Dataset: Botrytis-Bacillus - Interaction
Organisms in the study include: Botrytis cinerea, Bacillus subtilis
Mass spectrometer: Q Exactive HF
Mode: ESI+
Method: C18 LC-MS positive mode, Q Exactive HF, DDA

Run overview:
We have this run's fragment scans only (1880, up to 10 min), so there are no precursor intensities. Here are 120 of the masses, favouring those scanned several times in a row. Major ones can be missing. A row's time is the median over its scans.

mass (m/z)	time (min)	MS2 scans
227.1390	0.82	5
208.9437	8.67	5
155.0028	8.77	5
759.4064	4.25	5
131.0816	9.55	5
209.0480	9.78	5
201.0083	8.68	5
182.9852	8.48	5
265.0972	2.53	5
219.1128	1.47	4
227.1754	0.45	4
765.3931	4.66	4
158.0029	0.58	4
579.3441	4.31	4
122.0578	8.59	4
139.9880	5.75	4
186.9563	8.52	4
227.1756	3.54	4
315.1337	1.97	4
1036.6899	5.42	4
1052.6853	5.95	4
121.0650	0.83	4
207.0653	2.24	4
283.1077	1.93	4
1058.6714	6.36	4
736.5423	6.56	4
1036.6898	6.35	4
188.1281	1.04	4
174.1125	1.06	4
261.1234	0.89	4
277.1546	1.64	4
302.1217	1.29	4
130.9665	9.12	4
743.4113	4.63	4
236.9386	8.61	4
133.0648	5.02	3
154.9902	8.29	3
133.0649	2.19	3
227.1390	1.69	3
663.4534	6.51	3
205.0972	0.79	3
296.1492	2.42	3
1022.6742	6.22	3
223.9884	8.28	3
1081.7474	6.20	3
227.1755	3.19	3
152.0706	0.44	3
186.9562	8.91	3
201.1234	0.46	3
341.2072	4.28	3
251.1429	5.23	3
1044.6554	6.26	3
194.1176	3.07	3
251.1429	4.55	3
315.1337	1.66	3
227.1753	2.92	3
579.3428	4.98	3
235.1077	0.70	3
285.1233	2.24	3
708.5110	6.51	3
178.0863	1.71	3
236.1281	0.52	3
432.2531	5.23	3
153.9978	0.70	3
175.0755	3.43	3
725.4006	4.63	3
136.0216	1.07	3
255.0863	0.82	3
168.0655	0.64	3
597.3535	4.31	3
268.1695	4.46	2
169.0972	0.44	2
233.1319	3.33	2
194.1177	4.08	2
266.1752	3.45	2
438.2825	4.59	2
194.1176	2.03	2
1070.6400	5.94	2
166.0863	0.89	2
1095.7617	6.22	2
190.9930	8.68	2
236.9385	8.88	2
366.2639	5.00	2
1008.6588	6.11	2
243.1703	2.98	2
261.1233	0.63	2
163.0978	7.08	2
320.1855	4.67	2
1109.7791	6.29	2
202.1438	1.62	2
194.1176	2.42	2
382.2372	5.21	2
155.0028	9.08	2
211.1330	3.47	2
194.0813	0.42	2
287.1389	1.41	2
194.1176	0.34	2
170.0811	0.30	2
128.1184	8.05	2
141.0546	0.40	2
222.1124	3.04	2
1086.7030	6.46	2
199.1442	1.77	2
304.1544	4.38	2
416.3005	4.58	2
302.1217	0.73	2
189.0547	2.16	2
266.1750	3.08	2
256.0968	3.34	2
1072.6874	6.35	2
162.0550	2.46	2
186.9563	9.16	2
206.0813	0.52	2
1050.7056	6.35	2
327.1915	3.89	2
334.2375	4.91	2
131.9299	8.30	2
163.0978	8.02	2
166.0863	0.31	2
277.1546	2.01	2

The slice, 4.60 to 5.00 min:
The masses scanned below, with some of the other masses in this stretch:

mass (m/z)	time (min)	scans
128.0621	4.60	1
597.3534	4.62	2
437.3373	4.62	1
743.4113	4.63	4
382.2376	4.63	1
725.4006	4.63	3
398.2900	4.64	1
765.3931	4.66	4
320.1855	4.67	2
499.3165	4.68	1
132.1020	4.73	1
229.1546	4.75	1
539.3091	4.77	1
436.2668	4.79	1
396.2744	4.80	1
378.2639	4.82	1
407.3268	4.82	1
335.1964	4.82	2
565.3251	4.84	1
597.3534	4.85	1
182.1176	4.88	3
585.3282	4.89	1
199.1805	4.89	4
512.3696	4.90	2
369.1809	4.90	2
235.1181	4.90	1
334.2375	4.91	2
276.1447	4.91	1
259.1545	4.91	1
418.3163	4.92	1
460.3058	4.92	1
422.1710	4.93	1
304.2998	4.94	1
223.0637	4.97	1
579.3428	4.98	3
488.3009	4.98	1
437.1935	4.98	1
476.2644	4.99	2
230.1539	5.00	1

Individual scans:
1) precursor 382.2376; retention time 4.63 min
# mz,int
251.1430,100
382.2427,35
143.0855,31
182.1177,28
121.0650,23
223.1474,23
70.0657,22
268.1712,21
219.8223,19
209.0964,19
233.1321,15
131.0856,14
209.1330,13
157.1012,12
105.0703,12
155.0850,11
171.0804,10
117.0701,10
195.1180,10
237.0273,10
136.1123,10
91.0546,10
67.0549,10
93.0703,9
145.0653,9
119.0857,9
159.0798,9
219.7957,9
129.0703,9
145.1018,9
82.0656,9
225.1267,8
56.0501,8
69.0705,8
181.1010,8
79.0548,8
Ion formula C24H32NO3+; adduct and structure open.
Annotated peaks:
56.0501 = C3H6N+
67.0549 = C5H7+
69.0705 = C5H9+
70.0657 = C4H8N+
79.0548 = C6H7+
82.0656 = C5H8N+
91.0546 = C7H7+
93.0703 = C7H9+
105.0703 = C8H9+
117.0701 = C9H9+
119.0857 = C9H11+
121.0650 = C8H9O+
129.0703 = C10H9+
131.0856 = C10H11+
136.1123 = C9H14N+
143.0855 = C11H11+
145.0653 = C10H9O+
145.1018 = C11H13+
155.0850 = C12H11+
157.1012 = C12H13+
159.0798 = C11H11O+
171.0804 = C12H11O+
181.1010 = C14H13+
182.1177 = C10H16NO2+
195.1180 = C15H15+ loss of C9H17NO3
209.0964 = C15H13O+ loss of C9H19NO2
209.1330 = C16H17+ loss of C8H15NO3
233.1321 = C18H17+ loss of C6H15NO3
251.1430 = C18H19O+ loss of C6H13NO2
382.2427 = C24H32NO3+ precursor

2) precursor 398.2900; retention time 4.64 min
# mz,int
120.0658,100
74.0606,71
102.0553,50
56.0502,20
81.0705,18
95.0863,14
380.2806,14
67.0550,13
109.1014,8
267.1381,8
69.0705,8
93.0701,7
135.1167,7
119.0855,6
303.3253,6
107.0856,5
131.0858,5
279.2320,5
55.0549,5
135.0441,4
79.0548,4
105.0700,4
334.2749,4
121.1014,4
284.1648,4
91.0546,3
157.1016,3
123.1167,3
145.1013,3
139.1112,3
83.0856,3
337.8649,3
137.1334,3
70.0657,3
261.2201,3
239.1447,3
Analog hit: FA 16:1 amide of homoserine | [M+H]+ | delta +42.0106 | +C2H2O. That gives C22H39NO5 ([M+H]+). The scaffold is a hypothesis.
Annotated peaks:
55.0549 = C4H7+
56.0502 = C3H6N+
67.0550 = C5H7+
69.0705 = C5H9+
74.0606 = C3H8NO+
79.0548 = C6H7+
81.0705 = C6H9+
83.0856 = C6H11+
93.0701 = C7H9+
95.0863 = C7H11+
102.0553 = C4H8NO2+
107.0856 = C8H11+
109.1014 = C8H13+
120.0658 = C4H10NO3+
121.1014 = C9H13+
123.1167 = C9H15+
135.1167 = C10H15+
137.1334 = C10H17+
139.1112 = C9H15O+
279.2320 = C18H31O2+ loss of C4H9NO3
334.2749 = C21H36NO2+ loss of CH2O2 + H2O
380.2806 = C22H38NO4+ loss of H2O

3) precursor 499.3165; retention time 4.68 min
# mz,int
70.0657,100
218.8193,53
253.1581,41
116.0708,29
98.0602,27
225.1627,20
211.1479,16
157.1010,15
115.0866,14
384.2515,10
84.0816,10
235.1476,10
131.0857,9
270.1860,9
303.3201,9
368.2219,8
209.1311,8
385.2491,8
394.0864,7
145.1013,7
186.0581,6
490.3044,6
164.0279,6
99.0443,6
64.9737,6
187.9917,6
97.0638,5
Ion formula probably C29H43N2O5+.
Annotated peaks:
70.0657 = C4H8N+
84.0816 = C5H10N+
98.0602 = C5H8NO+
99.0443 = C5H7O2+
115.0866 = C5H11N2O+
116.0708 = C5H10NO2+
131.0857 = C10H11+
145.1013 = C11H13+
157.1010 = C12H13+
211.1479 = C16H19+
270.1860 = C18H24NO+
368.2219 = C23H30NO3+ loss of C6H13NO2
385.2491 = C23H33N2O3+ loss of C6H10O2

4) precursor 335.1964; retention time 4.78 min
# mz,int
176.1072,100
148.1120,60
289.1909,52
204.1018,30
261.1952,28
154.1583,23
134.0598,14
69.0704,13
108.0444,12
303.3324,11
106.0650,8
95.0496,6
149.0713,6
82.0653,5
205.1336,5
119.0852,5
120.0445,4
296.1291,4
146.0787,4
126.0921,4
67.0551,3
Ion C18H27N2O4+, likely [M+H]+ of C18H26N2O4; structure open. Class: Carboxylic acids and derivatives.
Annotated peaks:
69.0704 = C5H9+
82.0653 = C5H8N+
95.0496 = C6H7O+
106.0650 = C7H8N+
108.0444 = C6H6NO+
119.0852 = C9H11+
120.0445 = C7H6NO+
134.0598 = C8H8NO+
148.1120 = C10H14N+ loss of C8H13NO4
149.0713 = C8H9N2O+ loss of C10H18O3
176.1072 = C11H14NO+ loss of C7H13NO3
204.1018 = C12H14NO2+ loss of C6H13NO2
205.1336 = C12H17N2O+ loss of C6H10O3
289.1909 = C17H25N2O2+ loss of CH2O2

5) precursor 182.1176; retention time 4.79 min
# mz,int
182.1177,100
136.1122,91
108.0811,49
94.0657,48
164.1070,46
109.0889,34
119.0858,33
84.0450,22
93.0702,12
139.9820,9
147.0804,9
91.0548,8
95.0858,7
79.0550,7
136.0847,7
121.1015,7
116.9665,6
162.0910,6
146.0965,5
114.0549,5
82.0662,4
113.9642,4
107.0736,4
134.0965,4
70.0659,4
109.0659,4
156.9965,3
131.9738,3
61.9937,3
Ion formula C10H16NO2+; adduct and structure open.
Annotated peaks:
70.0659 = C4H8N+ loss of C6H8O2
79.0550 = C6H7+ loss of C4H9NO2
82.0662 = C5H8N+ loss of C5H8O2
84.0450 = C4H6NO+ loss of C6H10O
91.0548 = C7H7+ loss of C3H9NO2
93.0702 = C7H9+ loss of C3H7NO2
94.0657 = C6H8N+ loss of C4H8O2
95.0858 = C7H11+ loss of C3H5NO2
108.0811 = C7H10N+ loss of C3H6O2
109.0659 = C7H9O+ loss of C3H7NO
114.0549 = C5H8NO2+ loss of C5H8
119.0858 = C9H11+ loss of CH5NO2
121.1015 = C9H13+ loss of CH3NO2
134.0965 = C9H12N+ loss of CH4O2
136.1122 = C9H14N+ loss of CH2O2
146.0965 = C10H12N+ loss of 2 H2O
147.0804 = C10H11O+ loss of H2O + NH3
164.1070 = C10H14NO+ loss of H2O
182.1177 = C10H16NO2+ precursor

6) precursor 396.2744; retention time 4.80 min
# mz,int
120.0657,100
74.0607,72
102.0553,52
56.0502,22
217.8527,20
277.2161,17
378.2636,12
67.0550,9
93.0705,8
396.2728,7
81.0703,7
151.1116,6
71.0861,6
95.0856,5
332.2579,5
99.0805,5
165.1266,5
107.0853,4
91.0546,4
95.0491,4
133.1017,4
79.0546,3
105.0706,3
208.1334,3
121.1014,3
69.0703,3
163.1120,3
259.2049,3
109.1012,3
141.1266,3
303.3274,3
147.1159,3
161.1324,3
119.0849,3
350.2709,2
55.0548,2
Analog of FA 18:3 amide of threonine; mass difference +15.9949, +O. Likely C22H37NO5, observed as [M+H]+. Likely change: an extra oxygen (hydroxylated or oxidized form). The formula is firmer than the structure.
Annotated peaks:
55.0548 = C4H7+
56.0502 = C3H6N+
67.0550 = C5H7+
69.0703 = C5H9+
74.0607 = C3H8NO+
79.0546 = C6H7+
81.0703 = C6H9+
91.0546 = C7H7+
93.0705 = C7H9+
95.0491 = C6H7O+
95.0856 = C7H11+
99.0805 = C6H11O+
102.0553 = C4H8NO2+
105.0706 = C8H9+
107.0853 = C8H11+
109.1012 = C8H13+
119.0849 = C9H11+
120.0657 = C4H10NO3+
121.1014 = C9H13+
133.1017 = C10H13+
151.1116 = C10H15O+
161.1324 = C12H17+
163.1120 = C11H15O+
208.1334 = C12H18NO2+ loss of C10H20O3
277.2161 = C18H29O2+ loss of C4H9NO3
378.2636 = C22H36NO4+ loss of H2O
396.2728 = C22H38NO5+ precursor

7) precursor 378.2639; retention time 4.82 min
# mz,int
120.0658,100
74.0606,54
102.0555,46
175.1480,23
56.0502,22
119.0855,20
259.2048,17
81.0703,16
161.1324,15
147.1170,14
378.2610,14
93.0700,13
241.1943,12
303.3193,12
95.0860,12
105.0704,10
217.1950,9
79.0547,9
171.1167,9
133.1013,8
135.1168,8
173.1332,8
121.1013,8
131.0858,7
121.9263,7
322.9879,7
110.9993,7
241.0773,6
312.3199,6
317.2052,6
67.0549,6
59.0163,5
Comes out with scan 6, and together they fit one molecule, C22H37NO5, as [M+H]+ there and [M+H-H2O]+ here. So this ion is probably C22H36NO4+.
Annotated peaks:
56.0502 = C3H6N+
67.0549 = C5H7+
74.0606 = C3H8NO+
79.0547 = C6H7+
81.0703 = C6H9+
93.0700 = C7H9+
95.0860 = C7H11+
102.0555 = C4H8NO2+
105.0704 = C8H9+
119.0855 = C9H11+
120.0658 = C4H10NO3+
121.1013 = C9H13+
131.0858 = C10H11+
133.1013 = C10H13+
135.1168 = C10H15+
147.1170 = C11H15+
161.1324 = C12H17+
171.1167 = C13H15+
175.1480 = C13H19+
378.2610 = C22H36NO4+ precursor

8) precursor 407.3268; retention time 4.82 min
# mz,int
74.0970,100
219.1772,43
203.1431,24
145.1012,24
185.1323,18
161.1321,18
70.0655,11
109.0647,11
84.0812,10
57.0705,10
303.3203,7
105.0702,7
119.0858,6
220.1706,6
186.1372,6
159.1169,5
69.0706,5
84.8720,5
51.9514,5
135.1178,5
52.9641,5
By mass alone: 159.1169 C12H15+, 145.1012 C11H13+, 119.0858 C9H11+, 109.0647 C7H9O+, 105.0702 C8H9+, 84.0812 C5H10N+, 74.0970 C4H12N+, 70.0655 C4H8N+.

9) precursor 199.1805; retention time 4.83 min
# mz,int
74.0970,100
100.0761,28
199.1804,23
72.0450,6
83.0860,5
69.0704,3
Ion C11H23N2O+, likely [M+H]+ of C11H22N2O; structure open. Class: Organic carbonic acids and derivatives.
Annotated peaks:
72.0450 = C3H6NO+ loss of C8H17N
74.0970 = C4H12N+ loss of C7H11NO
83.0860 = C6H11+ loss of C5H12N2O
100.0761 = C5H10NO+ loss of C6H13N
199.1804 = C11H23N2O+ precursor
Ranked candidates for C11H22N2O [M+H]+:
0.20 3-cyclohexyl-1,1-diethylurea, CCN(CC)C(=O)NC1CCCCC1
0.80 something else

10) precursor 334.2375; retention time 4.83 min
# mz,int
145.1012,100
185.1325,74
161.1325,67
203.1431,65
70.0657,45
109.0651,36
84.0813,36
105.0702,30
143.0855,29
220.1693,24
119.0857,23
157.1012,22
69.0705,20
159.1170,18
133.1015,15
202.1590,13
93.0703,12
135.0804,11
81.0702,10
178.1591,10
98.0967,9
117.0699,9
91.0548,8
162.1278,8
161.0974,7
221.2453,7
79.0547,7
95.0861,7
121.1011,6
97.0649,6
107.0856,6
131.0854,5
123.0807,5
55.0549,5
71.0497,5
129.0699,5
Ion formula C20H32NO3+; adduct and structure open.
Annotated peaks:
55.0549 = C4H7+
69.0705 = C5H9+
70.0657 = C4H8N+
71.0497 = C4H7O+
79.0547 = C6H7+
81.0702 = C6H9+
84.0813 = C5H10N+
91.0548 = C7H7+
93.0703 = C7H9+
95.0861 = C7H11+
97.0649 = C6H9O+
98.0967 = C6H12N+
105.0702 = C8H9+
107.0856 = C8H11+
109.0651 = C7H9O+
117.0699 = C9H9+
119.0857 = C9H11+
121.1011 = C9H13+
123.0807 = C8H11O+
129.0699 = C10H9+
131.0854 = C10H11+
133.1015 = C10H13+
135.0804 = C9H11O+ loss of C11H21NO2
143.0855 = C11H11+ loss of C9H21NO3
145.1012 = C11H13+ loss of C9H19NO3
157.1012 = C12H13+ loss of C8H19NO3
159.1170 = C12H15+ loss of C8H17NO3
161.0974 = C11H13O+ loss of C9H19NO2
161.1325 = C12H17+ loss of C8H15NO3
162.1278 = C11H16N+ loss of C9H16O3
178.1591 = C12H20N+ loss of C8H12O3
185.1325 = C14H17+ loss of C6H15NO3
202.1590 = C14H20N+ loss of C6H12O3
203.1431 = C14H19O+ loss of C6H13NO2
220.1693 = C14H22NO+ loss of C6H10O2

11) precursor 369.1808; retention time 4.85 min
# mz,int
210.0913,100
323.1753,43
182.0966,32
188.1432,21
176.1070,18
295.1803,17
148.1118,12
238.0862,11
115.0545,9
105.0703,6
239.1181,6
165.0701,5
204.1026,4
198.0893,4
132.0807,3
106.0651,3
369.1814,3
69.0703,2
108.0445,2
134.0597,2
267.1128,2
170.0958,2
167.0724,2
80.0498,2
Ion C21H25N2O4+, likely [M+H]+ of C21H24N2O4; structure open. Class: Carboxylic acids and derivatives.
Annotated peaks:
105.0703 = C8H9+
115.0545 = C9H7+
148.1118 = C10H14N+
165.0701 = C13H9+
176.1070 = C11H14NO+ loss of C10H11NO3
182.0966 = C13H12N+ loss of C8H13NO4
188.1432 = C13H18N+ loss of C8H7NO4
204.1026 = C12H14NO2+ loss of C9H11NO2
210.0913 = C14H12NO+ loss of C7H13NO3
238.0862 = C15H12NO2+ loss of C6H13NO2
239.1181 = C15H15N2O+ loss of C6H10O3
295.1803 = C19H23N2O+ loss of C2H2O3
323.1753 = C20H23N2O2+ loss of CH2O2
369.1814 = C21H25N2O4+ precursor

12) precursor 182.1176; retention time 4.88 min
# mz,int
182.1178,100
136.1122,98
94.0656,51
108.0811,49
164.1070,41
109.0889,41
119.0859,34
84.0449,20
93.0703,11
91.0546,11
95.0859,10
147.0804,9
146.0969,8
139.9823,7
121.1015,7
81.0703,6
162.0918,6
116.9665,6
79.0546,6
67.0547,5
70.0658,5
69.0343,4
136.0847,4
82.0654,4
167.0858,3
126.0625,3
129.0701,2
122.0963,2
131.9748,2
Ion formula C10H16NO2+; adduct and structure open.
Annotated peaks:
67.0547 = C5H7+ loss of C5H9NO2
69.0343 = C4H5O+ loss of C6H11NO
70.0658 = C4H8N+ loss of C6H8O2
79.0546 = C6H7+ loss of C4H9NO2
81.0703 = C6H9+ loss of C4H7NO2
84.0449 = C4H6NO+ loss of C6H10O
91.0546 = C7H7+ loss of C3H9NO2
93.0703 = C7H9+ loss of C3H7NO2
94.0656 = C6H8N+ loss of C4H8O2
95.0859 = C7H11+ loss of C3H5NO2
108.0811 = C7H10N+ loss of C3H6O2
119.0859 = C9H11+ loss of CH5NO2
121.1015 = C9H13+ loss of CH3NO2
136.1122 = C9H14N+ loss of CH2O2
146.0969 = C10H12N+ loss of 2 H2O
147.0804 = C10H11O+ loss of H2O + NH3
164.1070 = C10H14NO+ loss of H2O
182.1178 = C10H16NO2+ precursor

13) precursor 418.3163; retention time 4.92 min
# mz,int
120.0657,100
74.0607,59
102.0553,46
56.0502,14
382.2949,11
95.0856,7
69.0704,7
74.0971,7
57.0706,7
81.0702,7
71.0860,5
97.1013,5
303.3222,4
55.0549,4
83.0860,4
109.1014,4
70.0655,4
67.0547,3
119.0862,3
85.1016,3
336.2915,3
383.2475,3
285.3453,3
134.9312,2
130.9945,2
Ion C22H44NO6+, likely [M+H]+ of C22H43NO6; structure open. Class: Carboxylic acids and derivatives.
Annotated peaks:
55.0549 = C4H7+
56.0502 = C3H6N+
57.0706 = C4H9+
69.0704 = C5H9+
71.0860 = C5H11+
74.0607 = C3H8NO+
74.0971 = C4H12N+
81.0702 = C6H9+
83.0860 = C6H11+
95.0856 = C7H11+
97.1013 = C7H13+
102.0553 = C4H8NO2+
120.0657 = C4H10NO3+
382.2949 = C22H40NO4+ loss of 2 H2O
Ranked candidates for C22H43NO6 [M+H]+:
0.46 2-(9,10-dihydroxyoctadecanoylamino)-3-hydroxybutanoic acid, CCCCCCCCC(O)C(O)CCCCCCCC(=O)NC(C(=O)O)C(C)O
0.54 something else

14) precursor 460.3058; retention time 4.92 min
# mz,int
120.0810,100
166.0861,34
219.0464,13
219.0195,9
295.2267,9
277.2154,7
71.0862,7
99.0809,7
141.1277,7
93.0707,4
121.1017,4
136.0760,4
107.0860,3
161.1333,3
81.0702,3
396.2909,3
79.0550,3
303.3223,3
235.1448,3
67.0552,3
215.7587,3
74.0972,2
Level 3: related to the [M+H-H2O]+ ion of 3-hydroxyhexadecanoyl phenylalanine, CCCCCCCCCCCCCC(O)CC(=O)NC(Cc1ccccc1)C(=O)O, with +C2H2O2 (+58.0055 Da). Ion formula C27H42NO5+. The formula is firmer than the structure.
Annotated peaks:
67.0552 = C5H7+
71.0862 = C5H11+
79.0550 = C6H7+
81.0702 = C6H9+
93.0707 = C7H9+
107.0860 = C8H11+
120.0810 = C8H10N+
121.1017 = C9H13+
166.0861 = C9H12NO2+
295.2267 = C18H31O3+ loss of C9H11NO2

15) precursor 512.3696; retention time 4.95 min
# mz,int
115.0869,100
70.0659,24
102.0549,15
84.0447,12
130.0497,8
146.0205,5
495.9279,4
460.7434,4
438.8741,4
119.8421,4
Ion C27H50N3O6+, likely [M+H]+ of C27H49N3O6; structure open. Class: Carboxylic acids and derivatives.
Annotated peaks:
70.0659 = C4H8N+
84.0447 = C4H6NO+
102.0549 = C4H8NO2+
115.0869 = C5H11N2O+
130.0497 = C5H8NO3+
146.0205 = C3H4N3O4+
Ranked candidates for C27H49N3O6 [M+H]+:
0.20 CCCCCCC=CCCCCCCCCC(=O)NC(CCC(=O)O)C(=O)NC(CCCN)C(=O)O (in silico)
0.80 something else

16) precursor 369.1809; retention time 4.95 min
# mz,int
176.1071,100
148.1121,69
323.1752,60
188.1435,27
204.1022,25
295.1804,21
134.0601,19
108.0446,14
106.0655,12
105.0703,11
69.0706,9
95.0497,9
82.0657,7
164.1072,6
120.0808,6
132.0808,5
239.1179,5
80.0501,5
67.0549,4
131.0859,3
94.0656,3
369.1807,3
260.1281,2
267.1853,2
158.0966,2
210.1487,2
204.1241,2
Ion C21H25N2O4+, likely [M+H]+ of C21H24N2O4; structure open. Class: Carboxylic acids and derivatives.
Annotated peaks:
67.0549 = C5H7+
69.0706 = C5H9+
80.0501 = C5H6N+
82.0657 = C5H8N+
95.0497 = C6H7O+
105.0703 = C8H9+
106.0655 = C7H8N+
108.0446 = C6H6NO+
120.0808 = C8H10N+
132.0808 = C9H10N+
134.0601 = C8H8NO+
148.1121 = C10H14N+
164.1072 = C10H14NO+
176.1071 = C11H14NO+ loss of C10H11NO3
188.1435 = C13H18N+ loss of C8H7NO4
204.1022 = C12H14NO2+ loss of C9H11NO2
239.1179 = C15H15N2O+ loss of C6H10O3
295.1804 = C19H23N2O+ loss of C2H2O3
323.1752 = C20H23N2O2+ loss of CH2O2
369.1807 = C21H25N2O4+ precursor

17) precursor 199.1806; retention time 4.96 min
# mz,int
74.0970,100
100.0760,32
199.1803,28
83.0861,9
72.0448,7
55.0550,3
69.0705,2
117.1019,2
Ion C11H23N2O+, likely [M+H]+ of C11H22N2O; structure open. Class: Organic carbonic acids and derivatives.
Annotated peaks:
72.0448 = C3H6NO+ loss of C8H17N
74.0970 = C4H12N+ loss of C7H11NO
83.0861 = C6H11+ loss of C5H12N2O
100.0760 = C5H10NO+ loss of C6H13N
199.1803 = C11H23N2O+ precursor
Ranked candidates for C11H22N2O [M+H]+:
0.20 3-cyclohexyl-1,1-diethylurea, CCN(CC)C(=O)NC1CCCCC1
0.80 something else

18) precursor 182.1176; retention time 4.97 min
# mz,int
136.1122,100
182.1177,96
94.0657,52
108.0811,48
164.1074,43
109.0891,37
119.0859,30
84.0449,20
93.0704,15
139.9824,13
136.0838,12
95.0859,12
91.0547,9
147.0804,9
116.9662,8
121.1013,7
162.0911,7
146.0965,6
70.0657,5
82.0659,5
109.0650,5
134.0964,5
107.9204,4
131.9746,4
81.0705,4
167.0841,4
Ion formula C10H16NO2+; adduct and structure open.
Annotated peaks:
70.0657 = C4H8N+ loss of C6H8O2
81.0705 = C6H9+ loss of C4H7NO2
82.0659 = C5H8N+ loss of C5H8O2
84.0449 = C4H6NO+ loss of C6H10O
91.0547 = C7H7+ loss of C3H9NO2
93.0704 = C7H9+ loss of C3H7NO2
94.0657 = C6H8N+ loss of C4H8O2
95.0859 = C7H11+ loss of C3H5NO2
108.0811 = C7H10N+ loss of C3H6O2
109.0650 = C7H9O+ loss of C3H7NO
119.0859 = C9H11+ loss of CH5NO2
121.1013 = C9H13+ loss of CH3NO2
134.0964 = C9H12N+ loss of CH4O2
136.1122 = C9H14N+ loss of CH2O2
146.0965 = C10H12N+ loss of 2 H2O
147.0804 = C10H11O+ loss of H2O + NH3
164.1074 = C10H14NO+ loss of H2O
182.1177 = C10H16NO2+ precursor

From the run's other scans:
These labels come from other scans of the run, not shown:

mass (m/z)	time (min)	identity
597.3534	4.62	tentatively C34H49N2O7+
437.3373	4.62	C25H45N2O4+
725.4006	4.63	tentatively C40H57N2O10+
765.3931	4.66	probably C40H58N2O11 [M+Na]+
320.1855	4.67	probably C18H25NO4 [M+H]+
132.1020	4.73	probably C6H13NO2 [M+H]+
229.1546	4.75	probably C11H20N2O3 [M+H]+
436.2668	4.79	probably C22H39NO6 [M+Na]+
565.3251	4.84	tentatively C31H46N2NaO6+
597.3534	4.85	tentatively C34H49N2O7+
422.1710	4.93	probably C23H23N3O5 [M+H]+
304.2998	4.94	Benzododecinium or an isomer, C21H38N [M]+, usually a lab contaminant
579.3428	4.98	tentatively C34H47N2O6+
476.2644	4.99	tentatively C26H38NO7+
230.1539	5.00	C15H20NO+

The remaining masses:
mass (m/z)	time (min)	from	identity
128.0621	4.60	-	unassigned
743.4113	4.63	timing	probably [M+H]+ of the molecule that gives 765.3931 (C40H58N2O11)
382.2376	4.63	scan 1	C24H32NO3+
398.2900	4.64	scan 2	probably C22H39NO5 [M+H]+
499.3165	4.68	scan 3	tentatively C29H43N2O5+
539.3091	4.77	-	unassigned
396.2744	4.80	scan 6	probably C22H37NO5 [M+H]+
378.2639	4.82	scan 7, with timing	probably [M+H-H2O]+ of the molecule that gives 396.2744 (C22H37NO5)
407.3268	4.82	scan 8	unassigned
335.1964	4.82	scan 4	probably C18H26N2O4 [M+H]+
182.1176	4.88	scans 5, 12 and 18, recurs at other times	C10H16NO2+ (perhaps background, or a peak's tail)
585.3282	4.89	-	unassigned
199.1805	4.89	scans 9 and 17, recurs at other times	probably C11H22N2O [M+H]+ (perhaps background, or a peak's tail)
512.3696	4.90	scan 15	probably C27H49N3O6 [M+H]+
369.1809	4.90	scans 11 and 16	probably C21H24N2O4 [M+H]+
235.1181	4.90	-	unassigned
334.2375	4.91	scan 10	C20H32NO3+
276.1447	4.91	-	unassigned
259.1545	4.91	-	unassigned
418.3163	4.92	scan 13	probably C22H43NO6 [M+H]+
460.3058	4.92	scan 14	C27H42NO5+
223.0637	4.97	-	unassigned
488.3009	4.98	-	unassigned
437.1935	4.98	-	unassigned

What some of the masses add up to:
- At 4.66 min, 2 masses probably come from one molecule, C40H58N2O11: 765.3931 [M+Na]+ and 743.4113 [M+H]+.
- At 4.80 min, 2 masses probably come from one molecule, C22H37NO5: 396.2744 [M+H]+ and 378.2639 [M+H-H2O]+.